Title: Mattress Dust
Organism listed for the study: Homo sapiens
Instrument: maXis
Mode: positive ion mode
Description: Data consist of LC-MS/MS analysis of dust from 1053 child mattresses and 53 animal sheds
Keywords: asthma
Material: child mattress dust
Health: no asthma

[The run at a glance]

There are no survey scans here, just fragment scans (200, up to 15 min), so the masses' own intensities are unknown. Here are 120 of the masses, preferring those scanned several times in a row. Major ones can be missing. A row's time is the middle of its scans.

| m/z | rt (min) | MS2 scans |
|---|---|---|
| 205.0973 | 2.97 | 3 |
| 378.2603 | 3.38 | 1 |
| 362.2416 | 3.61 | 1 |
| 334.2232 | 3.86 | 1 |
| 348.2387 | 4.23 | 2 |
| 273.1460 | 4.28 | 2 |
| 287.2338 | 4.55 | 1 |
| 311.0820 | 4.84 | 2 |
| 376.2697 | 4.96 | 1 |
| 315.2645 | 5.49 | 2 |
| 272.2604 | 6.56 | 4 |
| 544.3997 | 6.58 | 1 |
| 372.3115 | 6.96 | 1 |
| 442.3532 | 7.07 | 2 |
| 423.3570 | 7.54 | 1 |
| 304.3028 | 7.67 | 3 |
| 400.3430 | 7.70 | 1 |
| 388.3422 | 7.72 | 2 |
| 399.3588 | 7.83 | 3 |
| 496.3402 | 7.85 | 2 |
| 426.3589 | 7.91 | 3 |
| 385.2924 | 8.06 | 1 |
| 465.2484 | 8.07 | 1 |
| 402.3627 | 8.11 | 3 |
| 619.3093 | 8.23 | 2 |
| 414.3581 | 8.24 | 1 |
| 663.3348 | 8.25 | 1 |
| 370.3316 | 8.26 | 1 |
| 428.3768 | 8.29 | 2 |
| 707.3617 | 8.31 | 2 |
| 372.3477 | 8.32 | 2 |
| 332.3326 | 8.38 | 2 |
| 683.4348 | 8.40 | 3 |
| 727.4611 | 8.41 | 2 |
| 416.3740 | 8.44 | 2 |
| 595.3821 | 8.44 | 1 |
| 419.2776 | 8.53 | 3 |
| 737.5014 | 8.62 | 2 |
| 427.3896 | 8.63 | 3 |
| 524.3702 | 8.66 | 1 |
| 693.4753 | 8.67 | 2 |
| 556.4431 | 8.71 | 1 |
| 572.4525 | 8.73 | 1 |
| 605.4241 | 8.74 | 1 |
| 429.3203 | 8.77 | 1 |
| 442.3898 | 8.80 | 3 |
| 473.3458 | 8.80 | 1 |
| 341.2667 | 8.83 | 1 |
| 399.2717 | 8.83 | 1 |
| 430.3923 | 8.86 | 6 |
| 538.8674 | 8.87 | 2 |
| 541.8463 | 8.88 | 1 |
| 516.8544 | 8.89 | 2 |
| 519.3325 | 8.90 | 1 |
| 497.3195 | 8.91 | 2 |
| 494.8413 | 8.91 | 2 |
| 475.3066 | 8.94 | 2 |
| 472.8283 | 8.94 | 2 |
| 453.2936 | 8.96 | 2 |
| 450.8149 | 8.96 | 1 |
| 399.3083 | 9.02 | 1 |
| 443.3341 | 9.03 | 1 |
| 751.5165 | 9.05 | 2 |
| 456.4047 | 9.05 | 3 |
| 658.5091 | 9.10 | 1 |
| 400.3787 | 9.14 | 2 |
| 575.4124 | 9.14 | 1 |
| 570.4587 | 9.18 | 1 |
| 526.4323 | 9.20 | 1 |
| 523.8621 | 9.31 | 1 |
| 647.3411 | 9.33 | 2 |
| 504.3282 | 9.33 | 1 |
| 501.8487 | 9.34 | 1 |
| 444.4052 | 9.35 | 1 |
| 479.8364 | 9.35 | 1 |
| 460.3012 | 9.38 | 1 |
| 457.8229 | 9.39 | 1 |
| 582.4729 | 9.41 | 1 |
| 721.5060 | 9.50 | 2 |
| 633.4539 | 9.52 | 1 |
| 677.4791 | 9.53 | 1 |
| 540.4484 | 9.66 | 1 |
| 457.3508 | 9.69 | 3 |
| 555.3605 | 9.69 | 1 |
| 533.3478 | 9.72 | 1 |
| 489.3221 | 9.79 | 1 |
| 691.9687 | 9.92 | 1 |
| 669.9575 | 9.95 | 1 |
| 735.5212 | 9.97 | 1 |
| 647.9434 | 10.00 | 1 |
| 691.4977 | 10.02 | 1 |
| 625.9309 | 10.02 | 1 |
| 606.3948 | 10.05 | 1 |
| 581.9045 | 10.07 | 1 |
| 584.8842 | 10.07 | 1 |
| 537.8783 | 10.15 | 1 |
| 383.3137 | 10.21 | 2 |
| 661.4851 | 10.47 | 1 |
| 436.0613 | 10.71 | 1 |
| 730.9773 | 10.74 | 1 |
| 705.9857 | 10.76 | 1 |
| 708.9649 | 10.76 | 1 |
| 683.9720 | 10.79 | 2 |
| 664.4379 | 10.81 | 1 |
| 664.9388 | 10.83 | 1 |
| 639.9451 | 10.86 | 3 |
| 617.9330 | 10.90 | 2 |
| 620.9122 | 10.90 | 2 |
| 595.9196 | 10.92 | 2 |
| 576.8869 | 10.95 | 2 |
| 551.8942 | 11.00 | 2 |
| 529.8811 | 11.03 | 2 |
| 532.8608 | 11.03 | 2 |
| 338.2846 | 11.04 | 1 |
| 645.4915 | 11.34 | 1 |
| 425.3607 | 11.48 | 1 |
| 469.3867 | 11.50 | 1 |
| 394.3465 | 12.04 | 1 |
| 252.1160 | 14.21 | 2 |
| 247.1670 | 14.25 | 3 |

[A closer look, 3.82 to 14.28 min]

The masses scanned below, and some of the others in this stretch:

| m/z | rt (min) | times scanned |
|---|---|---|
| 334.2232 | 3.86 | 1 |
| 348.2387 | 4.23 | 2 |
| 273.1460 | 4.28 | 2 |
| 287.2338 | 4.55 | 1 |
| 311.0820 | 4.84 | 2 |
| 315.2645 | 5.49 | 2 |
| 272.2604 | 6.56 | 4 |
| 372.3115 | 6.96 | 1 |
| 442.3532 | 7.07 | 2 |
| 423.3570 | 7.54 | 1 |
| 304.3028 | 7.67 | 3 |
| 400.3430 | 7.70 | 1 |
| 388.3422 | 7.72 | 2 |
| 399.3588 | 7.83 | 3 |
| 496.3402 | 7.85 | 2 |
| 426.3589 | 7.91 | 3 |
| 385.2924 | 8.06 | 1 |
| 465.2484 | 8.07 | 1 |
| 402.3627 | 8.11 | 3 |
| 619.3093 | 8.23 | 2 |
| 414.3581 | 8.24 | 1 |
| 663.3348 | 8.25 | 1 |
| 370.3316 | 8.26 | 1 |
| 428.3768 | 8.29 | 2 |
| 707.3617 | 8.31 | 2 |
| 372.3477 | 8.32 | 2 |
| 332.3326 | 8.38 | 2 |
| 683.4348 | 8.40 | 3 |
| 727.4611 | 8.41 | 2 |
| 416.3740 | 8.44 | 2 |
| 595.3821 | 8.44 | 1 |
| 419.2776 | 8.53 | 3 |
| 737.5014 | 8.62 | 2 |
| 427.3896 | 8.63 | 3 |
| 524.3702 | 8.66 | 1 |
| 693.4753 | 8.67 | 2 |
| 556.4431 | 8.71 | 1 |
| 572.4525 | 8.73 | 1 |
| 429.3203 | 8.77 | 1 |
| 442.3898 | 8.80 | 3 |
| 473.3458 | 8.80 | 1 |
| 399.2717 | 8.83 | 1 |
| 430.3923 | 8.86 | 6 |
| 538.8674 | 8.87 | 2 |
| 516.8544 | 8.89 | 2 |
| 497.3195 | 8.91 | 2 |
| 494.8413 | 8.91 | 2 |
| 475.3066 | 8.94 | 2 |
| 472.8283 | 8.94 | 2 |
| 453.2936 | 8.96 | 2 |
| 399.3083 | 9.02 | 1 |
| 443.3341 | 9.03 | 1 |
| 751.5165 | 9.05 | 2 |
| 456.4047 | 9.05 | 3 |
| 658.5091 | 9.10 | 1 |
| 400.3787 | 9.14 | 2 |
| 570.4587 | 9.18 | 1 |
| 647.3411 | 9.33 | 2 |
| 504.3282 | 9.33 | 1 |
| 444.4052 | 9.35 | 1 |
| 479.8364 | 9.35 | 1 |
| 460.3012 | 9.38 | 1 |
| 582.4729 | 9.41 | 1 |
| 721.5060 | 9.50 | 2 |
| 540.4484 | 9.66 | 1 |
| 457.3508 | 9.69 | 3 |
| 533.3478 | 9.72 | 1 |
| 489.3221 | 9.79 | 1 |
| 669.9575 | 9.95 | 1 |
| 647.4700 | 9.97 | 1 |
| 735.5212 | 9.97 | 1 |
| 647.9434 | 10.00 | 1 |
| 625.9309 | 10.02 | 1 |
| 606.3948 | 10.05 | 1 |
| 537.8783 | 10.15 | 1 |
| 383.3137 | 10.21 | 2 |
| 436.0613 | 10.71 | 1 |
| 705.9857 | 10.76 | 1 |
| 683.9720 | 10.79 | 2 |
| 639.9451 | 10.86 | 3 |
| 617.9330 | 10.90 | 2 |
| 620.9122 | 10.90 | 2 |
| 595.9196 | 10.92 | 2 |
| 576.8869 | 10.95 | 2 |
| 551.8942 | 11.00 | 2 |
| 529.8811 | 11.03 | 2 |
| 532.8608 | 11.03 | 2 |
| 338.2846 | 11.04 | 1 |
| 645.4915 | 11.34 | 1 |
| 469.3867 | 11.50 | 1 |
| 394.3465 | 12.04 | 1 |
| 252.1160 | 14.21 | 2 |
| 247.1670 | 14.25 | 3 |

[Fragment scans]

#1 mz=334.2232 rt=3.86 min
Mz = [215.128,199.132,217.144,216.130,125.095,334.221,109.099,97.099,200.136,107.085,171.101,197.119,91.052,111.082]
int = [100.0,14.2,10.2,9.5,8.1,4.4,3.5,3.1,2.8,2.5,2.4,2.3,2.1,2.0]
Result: Tentative formulas, best first: C16H32NO6+ 0.63. If C16H32NO6+: assigned product ions: 217.144 C11H21O4+, 215.128 C11H19O4+, 199.132 C11H19O3+, 125.095 C8H13O+.

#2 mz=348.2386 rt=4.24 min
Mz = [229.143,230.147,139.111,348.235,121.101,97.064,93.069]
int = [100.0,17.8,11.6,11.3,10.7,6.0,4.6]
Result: Tentative composition C17H34NO6+.
Peak formulas, by exact mass: 93.069 C7H9+; 97.064 C6H9O+; 121.101 C9H13+; 139.111 C9H15O+; 229.143 C12H21O4+; 348.235 C17H34NO6+ precursor

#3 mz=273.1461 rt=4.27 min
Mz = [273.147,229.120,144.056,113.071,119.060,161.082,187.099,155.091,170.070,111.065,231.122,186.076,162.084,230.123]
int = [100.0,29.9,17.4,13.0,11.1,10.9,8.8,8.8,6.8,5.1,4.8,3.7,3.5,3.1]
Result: Likely 6-morpholin-4-yl-2-N-phenyl-1,3,5-triazine-2,4-diamine, Nc1nc(Nc2ccccc2)nc(N2CCOCC2)n1 (C13H16N6O, [M+H]+).
Ranked candidates for C13H16N6O [M+H]+: 0.74 6-morpholin-4-yl-2-N-phenyl-1,3,5-triazine-2,4-diamine, Nc1nc(Nc2ccccc2)nc(N2CCOCC2)n1; 0.26 something else
Peak formulas, by exact mass: 111.065 C4H7N4+; 113.071 C5H9N2O+; 119.060 C7H7N2+; 144.056 C8H6N3+; 155.091 C6H11N4O+; 161.082 C8H9N4+; 170.070 C10H8N3+; 186.076 C9H8N5+ loss of C4H9NO; 187.099 C10H11N4+ loss of C3H6N2O; 229.120 C11H13N6+ loss of C2H4O; 273.147 C13H17N6O+ precursor

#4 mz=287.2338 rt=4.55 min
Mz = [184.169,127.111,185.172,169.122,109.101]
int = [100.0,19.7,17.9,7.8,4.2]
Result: Likely carboxymethyl-dimethyl-[3-(octanoylamino)propyl]azanium, CCCCCCCC(=O)NCCC[N+](C)(C)CC(=O)[O-] (C15H30N2O3, [M+H]+).
Ranked candidates for C15H30N2O3 [M+H]+: 0.82 carboxymethyl-dimethyl-[3-(octanoylamino)propyl]azanium, CCCCCCCC(=O)NCCC[N+](C)(C)CC(=O)[O-]; 0.18 something else
Peak formulas, by exact mass: 109.101 C8H13+; 127.111 C8H15O+; 169.122 C10H17O2+; 184.169 C11H22NO+

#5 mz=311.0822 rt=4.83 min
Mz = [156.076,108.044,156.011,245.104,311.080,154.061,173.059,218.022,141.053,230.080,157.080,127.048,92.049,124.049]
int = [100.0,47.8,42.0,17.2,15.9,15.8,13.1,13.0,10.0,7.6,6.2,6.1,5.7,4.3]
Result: Likely Sulfadimethoxine, COc1cc(NS(=O)(=O)c2ccc(N)cc2)nc(OC)n1 (C12H14N4O4S, [M+H]+).
Ranked candidates for C12H14N4O4S [M+H]+: 0.78 Sulfadimethoxine, COc1cc(NS(=O)(=O)c2ccc(N)cc2)nc(OC)n1; 0.09 sulphamoprine, COc1cc(OC)nc(NS(=O)(=O)c2ccc(N)cc2)n1; 0.05 Sulfadoxine, COc1ncnc(NS(=O)(=O)c2ccc(N)cc2)c1OC; 0.08 something else
Peak formulas, by exact mass: 92.049 C6H6N+; 108.044 C6H6NO+; 124.049 C5H6N3O+; 154.061 C6H8N3O2+; 156.011 C6H6NO2S+; 156.076 C6H10N3O2+; 245.104 C12H13N4O2+ loss of H2O2S; 311.080 C12H15N4O4S+ precursor

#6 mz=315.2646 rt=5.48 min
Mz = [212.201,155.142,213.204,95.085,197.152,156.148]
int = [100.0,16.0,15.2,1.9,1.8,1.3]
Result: Tentatively 2-[3-(decanoylamino)propyl-dimethylazaniumyl]acetate, CCCCCCCCCC(=O)NCCC[N+](C)(C)CC(=O)[O-] (C17H34N2O3, [M+H]+).
Ranked candidates for C17H34N2O3 [M+H]+: 0.54 2-[3-(decanoylamino)propyl-dimethylazaniumyl]acetate, CCCCCCCCCC(=O)NCCC[N+](C)(C)CC(=O)[O-]; 0.46 something else
Peak formulas, by exact mass: 155.142 C10H19O+; 212.201 C13H26NO+

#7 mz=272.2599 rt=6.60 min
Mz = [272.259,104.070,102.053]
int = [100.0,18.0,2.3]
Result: The ion is C16H34NO2+.
Peak formulas, by exact mass: 102.053 C4H8NO2+; 104.070 C4H10NO2+; 272.259 C16H34NO2+ precursor

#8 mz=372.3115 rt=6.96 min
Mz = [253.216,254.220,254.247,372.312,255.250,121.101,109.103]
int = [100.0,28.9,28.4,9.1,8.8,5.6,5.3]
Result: Tentative composition C21H42NO4+.
Ranked candidates for C21H42NO4 [M]+: 0.11 CCCCCCCCCCCC(CC(=O)OCC[N+](C)(C)C)OC(C)=O (in silico); 0.89 something else
Peak formulas, by exact mass: 121.101 C9H13+; 253.216 C16H29O2+; 254.247 C16H32NO+; 372.312 C21H42NO4+ precursor

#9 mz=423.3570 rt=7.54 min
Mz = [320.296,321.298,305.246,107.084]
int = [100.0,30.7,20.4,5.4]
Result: C25H47N2O3+; most likely C25H46N2O3 as [M+H]+. No structure assigned.
Ranked candidates for C25H46N2O3 [M+H]+: 0.44 CCCCCC=CCC=CCCCCCCCC(=O)NCCC[N+](C)(C)CC(=O)[O-]; 0.56 something else
Peak formulas, by exact mass: 107.084 C8H11+; 305.246 C20H33O2+; 320.296 C21H38NO+

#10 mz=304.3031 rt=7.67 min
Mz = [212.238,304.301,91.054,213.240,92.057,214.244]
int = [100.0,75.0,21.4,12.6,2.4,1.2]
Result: Tentative composition C21H38N+.
Peak formulas, by exact mass: 91.054 C7H7+; 212.238 C14H30N+ loss of C7H8; 304.301 C21H38N+ precursor

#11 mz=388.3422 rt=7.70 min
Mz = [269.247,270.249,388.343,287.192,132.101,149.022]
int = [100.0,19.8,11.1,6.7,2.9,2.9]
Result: C22H46NO4+; most likely C22H46NO4 as [M]+. No structure assigned.
Ranked candidates for C22H46NO4 [M]+: 0.14 CCCCCCCCCCCCCCC(=O)OCC[N+](C)(CCO)CCO (in silico); 0.03 CCCCCCCCCCCCCC(=O)OCCC[N+](C)(C)CC(O)CO (in silico); 0.03 CCCCCCCCCCCCCC(=O)OCCC[N+](C)(CCO)CCO (in silico); 0.80 something else
Peak formulas, by exact mass: 269.247 C17H33O2+; 388.343 C22H46NO4+ precursor

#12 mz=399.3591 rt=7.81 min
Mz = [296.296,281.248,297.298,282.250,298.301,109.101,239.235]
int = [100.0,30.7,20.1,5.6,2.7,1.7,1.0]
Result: [M+H]+ of C23H46N2O3; probably pendecamaine, CCCCCCCCCCCCCCCC(=O)NCCC[N+](C)(C)CC(=O)[O-] or a near isomer.
Peak formulas, by exact mass: 281.248 C18H33O2+; 296.296 C19H38NO+

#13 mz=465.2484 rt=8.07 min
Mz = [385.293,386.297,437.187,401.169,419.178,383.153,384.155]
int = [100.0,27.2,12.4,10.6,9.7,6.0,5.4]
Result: Tentatively CCCCCCCCCCCCOCCOCCOCCOCCOS(=O)(=O)O or a related isomer (C20H42O8S, [M+Na]+).
Peak formulas, by exact mass: 385.293 C20H42NaO5+ loss of SO3

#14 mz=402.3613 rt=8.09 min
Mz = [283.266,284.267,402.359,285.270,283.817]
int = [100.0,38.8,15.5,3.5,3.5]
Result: Tentative composition C23H48NO4+.
Ranked candidates for C23H48NO4 [M]+: 0.47 2-hexadecanoyloxyethyl-bis(2-hydroxyethyl)-methylazanium, CCCCCCCCCCCCCCCC(=O)OCC[N+](C)(CCO)CCO; 0.53 something else
Peak formulas, by exact mass: 283.266 C18H35O2+; 402.359 C23H48NO4+ precursor

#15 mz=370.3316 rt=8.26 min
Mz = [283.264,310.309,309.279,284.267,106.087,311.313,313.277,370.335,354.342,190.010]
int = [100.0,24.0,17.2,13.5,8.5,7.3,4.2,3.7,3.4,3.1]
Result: C22H44NO3+; most likely C22H43NO3 as [M+H]+. No structure assigned.
Ranked candidates for C22H43NO3 [M+H]+: 0.07 2-(octadecanoylamino)ethyl acetate, CCCCCCCCCCCCCCCCCC(=O)NCCOC(C)=O; 0.93 something else
Peak formulas, by exact mass: 106.087 C4H12NO2+; 283.264 C18H35O2+ loss of C4H9NO; 309.279 C20H37O2+ loss of C2H7NO; 310.309 C20H40NO+ loss of C2H4O2; 370.335 C22H44NO3+ precursor

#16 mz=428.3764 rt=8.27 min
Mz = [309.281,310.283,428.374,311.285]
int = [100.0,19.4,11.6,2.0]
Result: Tentative composition C25H50NO4+.
Ranked candidates for C25H50NO4 [M]+: 0.39 CCCCCCCCC=CCCCCCCCC(=O)OCC[N+](C)(CCO)CCO; 0.61 something else
Peak formulas, by exact mass: 309.281 C20H37O2+; 428.374 C25H50NO4+ precursor

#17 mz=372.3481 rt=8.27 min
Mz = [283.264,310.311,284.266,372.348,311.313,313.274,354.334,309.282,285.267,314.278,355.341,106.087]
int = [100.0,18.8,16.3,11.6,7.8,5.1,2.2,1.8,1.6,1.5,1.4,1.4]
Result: C22H46NO3+; most likely C22H45NO3 as [M+H]+. No structure assigned.
Ranked candidates for C22H46NO3 [M]+: 0.11 2-hexadecanoyloxyethyl-(2-hydroxyethyl)-dimethylazanium, CCCCCCCCCCCCCCCC(=O)OCC[N+](C)(C)CCO; 0.89 something else
Peak formulas, by exact mass: 283.264 C18H35O2+ loss of C4H11NO; 310.311 C20H40NO+ loss of C2H6O2; 313.274 C19H37O3+ loss of C3H9N; 372.348 C22H46NO3+ precursor

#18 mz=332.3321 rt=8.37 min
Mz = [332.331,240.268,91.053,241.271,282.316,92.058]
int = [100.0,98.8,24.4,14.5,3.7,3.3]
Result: Tentatively Benzyl-dimethyl-tetradecylammonium, CCCCCCCCCCCCCC[N+](C)(C)Cc1ccccc1 or a related isomer (C23H42N, [M]+).
Ranked candidates: 0.36 Benzyl-dimethyl-tetradecylammonium, CCCCCCCCCCCCCC[N+](C)(C)Cc1ccccc1 as [M]+; 0.03 N-benzylhexadecan-1-amine, CCCCCCCCCCCCCCCCNCc1ccccc1 as [M+H]+; 0.61 something else
Peak formulas, by exact mass: 91.053 C7H7+; 240.268 C16H34N+ loss of C7H8; 332.331 C23H42N+ precursor

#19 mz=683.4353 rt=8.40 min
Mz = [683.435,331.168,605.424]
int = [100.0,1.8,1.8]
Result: Likely Dereplicator Identification - 26-deoxylaidlomycin, CCC(=O)OC(C(C)C(=O)O)C(C)C1OC2(CCC(C)(C3CCC(C)(C4OC(C5OC(C)(O)C(C)CC5C)CC4C)O3)O2)CC(O)C1C (C37H62O11, [M+H]+). This scan alone may not settle the call.
Ranked candidates for C37H62O11 [M+H]+: 0.75 Dereplicator Identification - 26-deoxylaidlomycin, CCC(=O)OC(C(C)C(=O)O)C(C)C1OC2(CCC(C)(C3CCC(C)(C4OC(C5OC(C)(O)C(C)CC5C)CC4C)O3)O2)CC(O)C1C; 0.25 something else
Peak formulas, by exact mass: 331.168 C23H23O2+; 683.435 C37H63O11+ precursor

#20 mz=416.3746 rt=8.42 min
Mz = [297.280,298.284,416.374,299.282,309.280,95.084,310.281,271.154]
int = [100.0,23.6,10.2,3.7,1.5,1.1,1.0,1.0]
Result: Tentative composition C24H50NO4+.
Ranked candidates for C24H50NO4 [M]+: 0.11 CCCCCCCCCCCCCCCCC(=O)OCC[N+](C)(CCO)CCO (in silico); 0.89 something else
Peak formulas, by exact mass: 297.280 C19H37O2+; 416.374 C24H50NO4+ precursor

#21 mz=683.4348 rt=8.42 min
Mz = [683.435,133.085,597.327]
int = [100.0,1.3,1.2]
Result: Likely Dereplicator Identification - 26-deoxylaidlomycin, CCC(=O)OC(C(C)C(=O)O)C(C)C1OC2(CCC(C)(C3CCC(C)(C4OC(C5OC(C)(O)C(C)CC5C)CC4C)O3)O2)CC(O)C1C (C37H62O11, [M+H]+). This scan alone may not settle the call.
Ranked candidates for C37H62O11 [M+H]+: 0.75 Dereplicator Identification - 26-deoxylaidlomycin, CCC(=O)OC(C(C)C(=O)O)C(C)C1OC2(CCC(C)(C3CCC(C)(C4OC(C5OC(C)(O)C(C)CC5C)CC4C)O3)O2)CC(O)C1C; 0.25 something else
Peak formulas, by exact mass: 597.327 C31H49O11+ loss of C6H14; 683.435 C37H63O11+ precursor

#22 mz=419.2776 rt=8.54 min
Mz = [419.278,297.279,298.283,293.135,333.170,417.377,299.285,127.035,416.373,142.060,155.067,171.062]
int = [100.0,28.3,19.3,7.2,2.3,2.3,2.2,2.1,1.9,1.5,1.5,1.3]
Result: Tentative composition C23H40NaO5+. Another ion of the same compound would help confirm this.
Peak formulas, by exact mass: 127.035 C4H8NaO3+; 155.067 C6H12NaO3+; 171.062 C6H12NaO4+; 293.135 C14H22NaO5+; 297.279 C19H37O2+; 333.170 C17H26NaO5+ loss of C6H14; 419.278 C23H40NaO5+ precursor

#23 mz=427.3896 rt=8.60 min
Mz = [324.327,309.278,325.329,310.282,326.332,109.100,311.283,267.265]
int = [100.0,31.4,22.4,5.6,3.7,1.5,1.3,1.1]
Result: Tentatively carboxymethyl-dimethyl-[3-(octadecanoylamino)propyl]azanium, CCCCCCCCCCCCCCCCCC(=O)NCCC[N+](C)(C)CC(=O)[O-] or a related isomer (C25H50N2O3, [M+H]+).
Peak formulas, by exact mass: 309.278 C20H37O2+; 324.327 C21H42NO+

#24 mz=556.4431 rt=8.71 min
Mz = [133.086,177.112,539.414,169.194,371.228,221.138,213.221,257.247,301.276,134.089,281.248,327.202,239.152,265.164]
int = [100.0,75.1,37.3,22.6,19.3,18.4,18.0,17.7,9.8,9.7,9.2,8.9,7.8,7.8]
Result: Tentatively Octaethylene glycol monododecyl ether, CCCCCCCCCCCCOCCOCCOCCOCCOCCOCCOCCOCCO or a related isomer (C28H58O9, [M+NH4]+). Likely class: Organooxygen compounds.
Peak formulas, by exact mass: 133.086 C6H13O3+; 169.194 C12H25+; 213.221 C14H29O+; 221.138 C10H21O5+; 257.247 C16H33O2+; 265.164 C12H25O6+; 281.248 C18H33O2+; 327.202 C14H31O8+; 371.228 C16H35O9+; 539.414 C28H59O9+ loss of NH3

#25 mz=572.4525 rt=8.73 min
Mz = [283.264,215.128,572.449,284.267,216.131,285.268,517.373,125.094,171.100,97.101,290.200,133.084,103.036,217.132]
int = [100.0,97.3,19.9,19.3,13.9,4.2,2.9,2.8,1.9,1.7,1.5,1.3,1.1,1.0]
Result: Tentative composition C32H62NO7+.
Ranked candidates for C32H62NO7 [M]+: 0.14 CCCCCCCCCCCCCCCC(=O)OCC[N+](C)(CCO)CCOC(=O)CCCCCCCC(=O)O (in silico); 0.86 something else
Peak formulas, by exact mass: 215.128 C11H19O4+; 283.264 C18H35O2+; 572.449 C32H62NO7+ precursor

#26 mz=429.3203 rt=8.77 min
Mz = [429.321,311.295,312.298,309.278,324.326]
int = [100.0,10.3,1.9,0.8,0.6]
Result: Tentative composition C24H45O6+.
Ranked candidates for C24H44O6 [M+H]+: 0.48 4-(2-octadecanoyloxyethoxy)-4-oxobutanoic acid, CCCCCCCCCCCCCCCCCC(=O)OCCOC(=O)CCC(=O)O; 0.52 something else
Peak formulas, by exact mass: 309.278 C20H37O2+; 311.295 C20H39O2+; 429.321 C24H45O6+ precursor

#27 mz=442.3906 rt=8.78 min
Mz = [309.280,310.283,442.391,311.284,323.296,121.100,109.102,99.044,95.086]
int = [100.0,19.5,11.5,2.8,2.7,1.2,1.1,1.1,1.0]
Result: Tentative composition C26H52NO4+. This scan alone may not settle the call.
Peak formulas, by exact mass: 309.280 C20H37O2+; 442.391 C26H52NO4+ precursor

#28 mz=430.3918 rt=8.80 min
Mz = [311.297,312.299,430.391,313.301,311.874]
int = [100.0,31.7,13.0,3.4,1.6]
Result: Tentatively bis(2-hydroxyethyl)-methyl-(2-octadecanoyloxyethyl)azanium, CCCCCCCCCCCCCCCCCC(=O)OCC[N+](C)(CCO)CCO or a related isomer (C25H52NO4, [M]+).
Peak formulas, by exact mass: 311.297 C20H39O2+; 430.391 C25H52NO4+ precursor

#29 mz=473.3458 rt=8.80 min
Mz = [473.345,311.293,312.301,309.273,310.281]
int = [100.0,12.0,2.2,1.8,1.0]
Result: C24H50NaO7+; most likely C24H50O7 as [M+Na]+. No structure assigned. Another ion of the same compound would help confirm this.
Peak formulas, by exact mass: 309.273 C18H38NaO2+; 311.293 C20H39O2+; 473.345 C24H50NaO7+ precursor

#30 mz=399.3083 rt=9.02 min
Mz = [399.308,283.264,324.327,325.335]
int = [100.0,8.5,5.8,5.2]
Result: The ion is C21H44NaO5+. Another ion of the same compound would help confirm this.

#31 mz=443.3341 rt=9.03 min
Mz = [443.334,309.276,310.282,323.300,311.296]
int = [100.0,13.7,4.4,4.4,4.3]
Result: C23H48NaO6+; most likely C23H48O6 as [M+Na]+. No structure assigned. Another ion of the same compound would help confirm this.
Peak formulas, by exact mass: 311.296 C20H39O2+; 443.334 C23H48NaO6+ precursor

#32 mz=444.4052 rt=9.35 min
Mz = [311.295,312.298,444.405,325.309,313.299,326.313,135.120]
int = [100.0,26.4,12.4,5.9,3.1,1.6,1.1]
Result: Tentative composition C26H54NO4+.
Ranked candidates for C26H54NO4 [M]+: 0.11 CCCCCCCCCCCCCCCCCC(=O)OCC[N+](C)(C)CCOCCO (in silico); 0.89 something else
Peak formulas, by exact mass: 311.295 C20H39O2+; 325.309 C21H41O2+; 444.405 C26H54NO4+ precursor

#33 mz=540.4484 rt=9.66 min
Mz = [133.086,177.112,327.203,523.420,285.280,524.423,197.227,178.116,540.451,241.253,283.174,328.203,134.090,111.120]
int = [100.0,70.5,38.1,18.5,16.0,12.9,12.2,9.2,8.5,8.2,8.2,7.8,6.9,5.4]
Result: C28H62NO8+; most likely C28H58O8 as [M+NH4]+. No structure assigned. This scan alone may not settle the call.
Ranked candidates for C28H58O8 [M+NH4]+: 0.36 CCCCCCCCCCCCCCOCCOCCOCCOCCOCCOCCOCCO; 0.64 something else
Peak formulas, by exact mass: 197.227 C14H29+; 241.253 C16H33O+; 283.174 C12H27O7+; 285.280 C18H37O2+; 327.203 C14H31O8+; 523.420 C28H59O8+ loss of NH3; 540.451 C28H62NO8+ precursor

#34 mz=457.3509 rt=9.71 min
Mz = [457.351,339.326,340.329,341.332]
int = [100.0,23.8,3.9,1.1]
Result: Tentative composition C24H50NaO6+. Another ion of the same compound would help confirm this.
Peak formulas, by exact mass: 339.326 C22H43O2+; 457.351 C24H50NaO6+ precursor

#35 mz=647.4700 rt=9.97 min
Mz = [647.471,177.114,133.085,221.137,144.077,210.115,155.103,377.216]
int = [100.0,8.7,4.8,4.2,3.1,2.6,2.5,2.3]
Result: C33H68NaO10+; most likely C33H68O10 as [M+Na]+. No structure assigned.
Ranked candidates for C33H68O10 [M+Na]+: 0.39 CCCCCCCCCCCCCCCOCCOCCOCCOCCOCCOCCOCCOCCOCCO; 0.12 CCCCCCCCCCCCCOCCOCCOCCOCCOCCOCCOCCOCCOCCOCC; 0.05 CCCCCCCCCCCCOCC(C)OCC(C)OCC(C)OCCOCCOCCOCCOCCOCCO; 0.44 something else
Peak formulas, by exact mass: 133.085 C6H13O3+; 155.103 C7H16NaO2+; 221.137 C10H21O5+; 377.216 C16H34NaO8+; 647.471 C33H68NaO10+ precursor

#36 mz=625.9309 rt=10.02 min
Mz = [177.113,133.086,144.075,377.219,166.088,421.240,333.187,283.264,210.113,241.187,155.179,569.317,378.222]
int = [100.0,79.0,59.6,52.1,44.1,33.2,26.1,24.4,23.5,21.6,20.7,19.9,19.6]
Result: Small ions: 155.179 C11H23+, 144.075 C5H10N3O2+.

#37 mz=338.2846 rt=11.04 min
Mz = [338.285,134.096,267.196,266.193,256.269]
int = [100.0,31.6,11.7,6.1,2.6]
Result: Likely CC(C)(C)CC(C)(C)c1ccc(Nc2ccc(C(C)(C)C)cc2)cc1 (C24H35N, [M+H]+).
Ranked candidates for C24H35N [M+H]+: 0.74 CC(C)(C)CC(C)(C)c1ccc(Nc2ccc(C(C)(C)C)cc2)cc1; 0.26 something else
Peak formulas, by exact mass: 134.096 C9H12N+; 266.193 C19H24N+ loss of C5H12; 338.285 C24H36N+ precursor

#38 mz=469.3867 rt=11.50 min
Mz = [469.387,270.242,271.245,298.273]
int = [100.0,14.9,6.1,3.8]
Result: The ion is C26H54NaO5+. Another ion of the same compound would help confirm this.

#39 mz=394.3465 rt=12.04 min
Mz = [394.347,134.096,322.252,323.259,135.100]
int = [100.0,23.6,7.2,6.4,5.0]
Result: Likely DODPA, CC(C)(C)CC(C)(C)c1ccc(Nc2ccc(C(C)(C)CC(C)(C)C)cc2)cc1 (C28H43N, [M+H]+).
Ranked candidates for C28H43N [M+H]+: 0.71 DODPA, CC(C)(C)CC(C)(C)c1ccc(Nc2ccc(C(C)(C)CC(C)(C)C)cc2)cc1; 0.12 CCCCCC(C)(C)c1ccc(Nc2ccc(C(C)(C)CCCCC)cc2)cc1; 0.04 CCC(C)(C)C(C)(C)c1ccc(Nc2ccc(C(C)(C)C(C)(C)CC)cc2)cc1; 0.13 something else
Peak formulas, by exact mass: 134.096 C9H12N+; 322.252 C23H32N+ loss of C5H12; 394.347 C28H44N+ precursor

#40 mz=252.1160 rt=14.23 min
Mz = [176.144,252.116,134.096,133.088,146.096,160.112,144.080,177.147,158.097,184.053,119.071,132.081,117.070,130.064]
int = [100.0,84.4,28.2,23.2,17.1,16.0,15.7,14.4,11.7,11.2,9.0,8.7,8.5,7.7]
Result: Mass differences fit C5H8 to 184.053. Tentative formulas, best first: C12H18N3OS+ 0.33.

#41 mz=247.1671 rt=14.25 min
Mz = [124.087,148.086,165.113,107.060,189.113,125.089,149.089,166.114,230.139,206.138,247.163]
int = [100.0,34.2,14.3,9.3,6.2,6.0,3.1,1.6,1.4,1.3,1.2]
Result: Tentative composition C12H19N6+.
Peak formulas, by exact mass: 107.060 C6H7N2+; 124.087 C6H10N3+; 148.086 C8H10N3+ loss of C4H9N3; 165.113 C8H13N4+ loss of C4H6N2; 189.113 C10H13N4+ loss of C2H6N2

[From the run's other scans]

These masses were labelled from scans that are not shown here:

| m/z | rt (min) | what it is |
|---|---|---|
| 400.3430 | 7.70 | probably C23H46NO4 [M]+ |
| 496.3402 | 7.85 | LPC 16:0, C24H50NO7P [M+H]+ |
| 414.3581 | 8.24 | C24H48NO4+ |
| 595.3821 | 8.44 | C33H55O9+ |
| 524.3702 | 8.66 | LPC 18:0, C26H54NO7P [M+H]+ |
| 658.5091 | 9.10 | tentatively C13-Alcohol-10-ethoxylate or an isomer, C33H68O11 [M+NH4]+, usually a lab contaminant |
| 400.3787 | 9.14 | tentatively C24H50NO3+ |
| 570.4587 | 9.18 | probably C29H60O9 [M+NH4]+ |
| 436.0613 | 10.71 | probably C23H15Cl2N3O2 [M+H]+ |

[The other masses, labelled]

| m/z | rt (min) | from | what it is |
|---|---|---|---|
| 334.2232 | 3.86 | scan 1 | unlabelled |
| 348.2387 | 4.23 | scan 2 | tentatively C17H34NO6+ |
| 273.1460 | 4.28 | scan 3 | likely 6-morpholin-4-yl-2-N-phenyl-1,3,5-triazine-2,4-diamine, C13H16N6O [M+H]+ |
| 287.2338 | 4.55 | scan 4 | likely carboxymethyl-dimethyl-[3-(octanoylamino)propyl]azanium, C15H30N2O3 [M+H]+, usually a lab contaminant |
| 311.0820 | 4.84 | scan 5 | likely Sulfadimethoxine, C12H14N4O4S [M+H]+, often an added standard |
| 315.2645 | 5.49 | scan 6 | tentatively 2-[3-(decanoylamino)propyl-dimethylazaniumyl]acetate, C17H34N2O3 [M+H]+, usually a lab contaminant |
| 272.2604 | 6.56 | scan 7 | C16H34NO2+ |
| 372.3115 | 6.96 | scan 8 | tentatively C21H42NO4+ |
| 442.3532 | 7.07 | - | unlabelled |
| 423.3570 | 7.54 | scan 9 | probably C25H46N2O3 [M+H]+ |
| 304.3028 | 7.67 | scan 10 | tentatively C21H38N+ |
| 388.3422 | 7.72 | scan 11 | probably C22H46NO4 [M]+ |
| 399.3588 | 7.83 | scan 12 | likely pendecamaine or an isomer, C23H46N2O3 [M+H]+, usually a lab contaminant |
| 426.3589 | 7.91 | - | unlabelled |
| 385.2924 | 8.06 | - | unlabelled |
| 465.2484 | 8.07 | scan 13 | tentatively CCCCCCCCCCCCOCCOCCOCCOCCOS(=O)(=O)O or an isomer, C20H42O8S [M+Na]+, usually a lab contaminant |
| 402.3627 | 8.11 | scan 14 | tentatively C23H48NO4+ |
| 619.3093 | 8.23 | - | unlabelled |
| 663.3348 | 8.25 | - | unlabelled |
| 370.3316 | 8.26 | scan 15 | probably C22H43NO3 [M+H]+ |
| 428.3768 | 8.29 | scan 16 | tentatively C25H50NO4+ |
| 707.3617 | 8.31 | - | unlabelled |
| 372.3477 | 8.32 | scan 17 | probably C22H45NO3 [M+H]+ |
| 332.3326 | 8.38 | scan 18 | tentatively Benzyl-dimethyl-tetradecylammonium or an isomer, C23H42N [M]+, usually a lab contaminant |
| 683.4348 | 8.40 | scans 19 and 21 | likely Dereplicator Identification - 26-deoxylaidlomycin, C37H62O11 [M+H]+ |
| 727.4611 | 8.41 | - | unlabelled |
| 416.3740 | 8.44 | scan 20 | tentatively C24H50NO4+ |
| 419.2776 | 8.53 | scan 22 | tentatively C23H40NaO5+ |
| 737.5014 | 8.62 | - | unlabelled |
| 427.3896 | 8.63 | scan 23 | tentatively carboxymethyl-dimethyl-[3-(octadecanoylamino)propyl]azanium or an isomer, C25H50N2O3 [M+H]+, usually a lab contaminant |
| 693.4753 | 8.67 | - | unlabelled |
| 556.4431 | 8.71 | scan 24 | tentatively Octaethylene glycol monododecyl ether or an isomer, C28H58O9 [M+NH4]+, usually a lab contaminant |
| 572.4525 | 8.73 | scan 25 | tentatively C32H62NO7+ |
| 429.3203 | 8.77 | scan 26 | tentatively C24H45O6+ |
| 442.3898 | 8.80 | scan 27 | tentatively C26H52NO4+ |
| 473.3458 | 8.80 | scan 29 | probably C24H50O7 [M+Na]+ |
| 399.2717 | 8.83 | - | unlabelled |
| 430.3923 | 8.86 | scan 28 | tentatively bis(2-hydroxyethyl)-methyl-(2-octadecanoyloxyethyl)azanium or an isomer, C25H52NO4 [M]+, usually a lab contaminant |
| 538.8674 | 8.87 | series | probably a PEG-type polymer or detergent, one of a series with steps of C2H4O |
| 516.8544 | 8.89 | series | probably a PEG-type polymer or detergent, one of a series with steps of C2H4O |
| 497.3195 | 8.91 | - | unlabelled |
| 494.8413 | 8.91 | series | probably a PEG-type polymer or detergent, one of a series with steps of C2H4O |
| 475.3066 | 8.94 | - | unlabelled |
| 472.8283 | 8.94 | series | probably a PEG-type polymer or detergent, one of a series with steps of C2H4O |
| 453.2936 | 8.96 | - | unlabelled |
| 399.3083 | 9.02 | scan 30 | probably C21H44NaO5+ |
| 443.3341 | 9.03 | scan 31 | probably C23H48O6 [M+Na]+ |
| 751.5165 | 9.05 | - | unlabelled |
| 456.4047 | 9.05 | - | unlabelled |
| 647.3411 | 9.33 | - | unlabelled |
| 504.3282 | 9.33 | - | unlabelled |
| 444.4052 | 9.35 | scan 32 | tentatively C26H54NO4+ |
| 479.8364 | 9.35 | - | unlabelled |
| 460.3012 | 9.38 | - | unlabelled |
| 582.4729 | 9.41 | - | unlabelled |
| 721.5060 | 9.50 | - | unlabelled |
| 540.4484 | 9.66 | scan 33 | probably C28H58O8 [M+NH4]+ |
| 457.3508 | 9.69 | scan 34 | tentatively C24H50NaO6+ |
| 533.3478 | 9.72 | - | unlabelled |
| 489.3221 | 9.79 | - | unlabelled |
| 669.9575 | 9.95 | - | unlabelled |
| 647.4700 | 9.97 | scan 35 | probably C33H68O10 [M+Na]+ |
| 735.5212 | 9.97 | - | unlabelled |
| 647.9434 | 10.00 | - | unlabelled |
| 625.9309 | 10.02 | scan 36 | unlabelled |
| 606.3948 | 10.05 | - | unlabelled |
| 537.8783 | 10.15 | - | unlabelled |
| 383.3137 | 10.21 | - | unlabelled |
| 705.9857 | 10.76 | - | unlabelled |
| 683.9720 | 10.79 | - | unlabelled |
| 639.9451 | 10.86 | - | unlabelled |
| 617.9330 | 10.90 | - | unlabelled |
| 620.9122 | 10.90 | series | probably a PEG-type polymer or detergent, one of a series with steps of C2H4O |
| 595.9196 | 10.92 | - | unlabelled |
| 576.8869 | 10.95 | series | probably a PEG-type polymer or detergent, one of a series with steps of C2H4O |
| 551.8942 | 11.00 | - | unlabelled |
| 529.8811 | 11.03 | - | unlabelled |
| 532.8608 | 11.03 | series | probably a PEG-type polymer or detergent, one of a series with steps of C2H4O |
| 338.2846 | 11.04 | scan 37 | likely CC(C)(C)CC(C)(C)c1ccc(Nc2ccc(C(C)(C)C)cc2)cc1, C24H35N [M+H]+, usually a lab contaminant |
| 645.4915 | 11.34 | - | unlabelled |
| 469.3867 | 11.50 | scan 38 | probably C26H54NaO5+ |
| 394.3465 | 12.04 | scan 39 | likely DODPA, C28H43N [M+H]+, usually a lab contaminant |
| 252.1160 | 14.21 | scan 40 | unlabelled |
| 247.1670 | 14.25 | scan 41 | tentatively C12H19N6+ |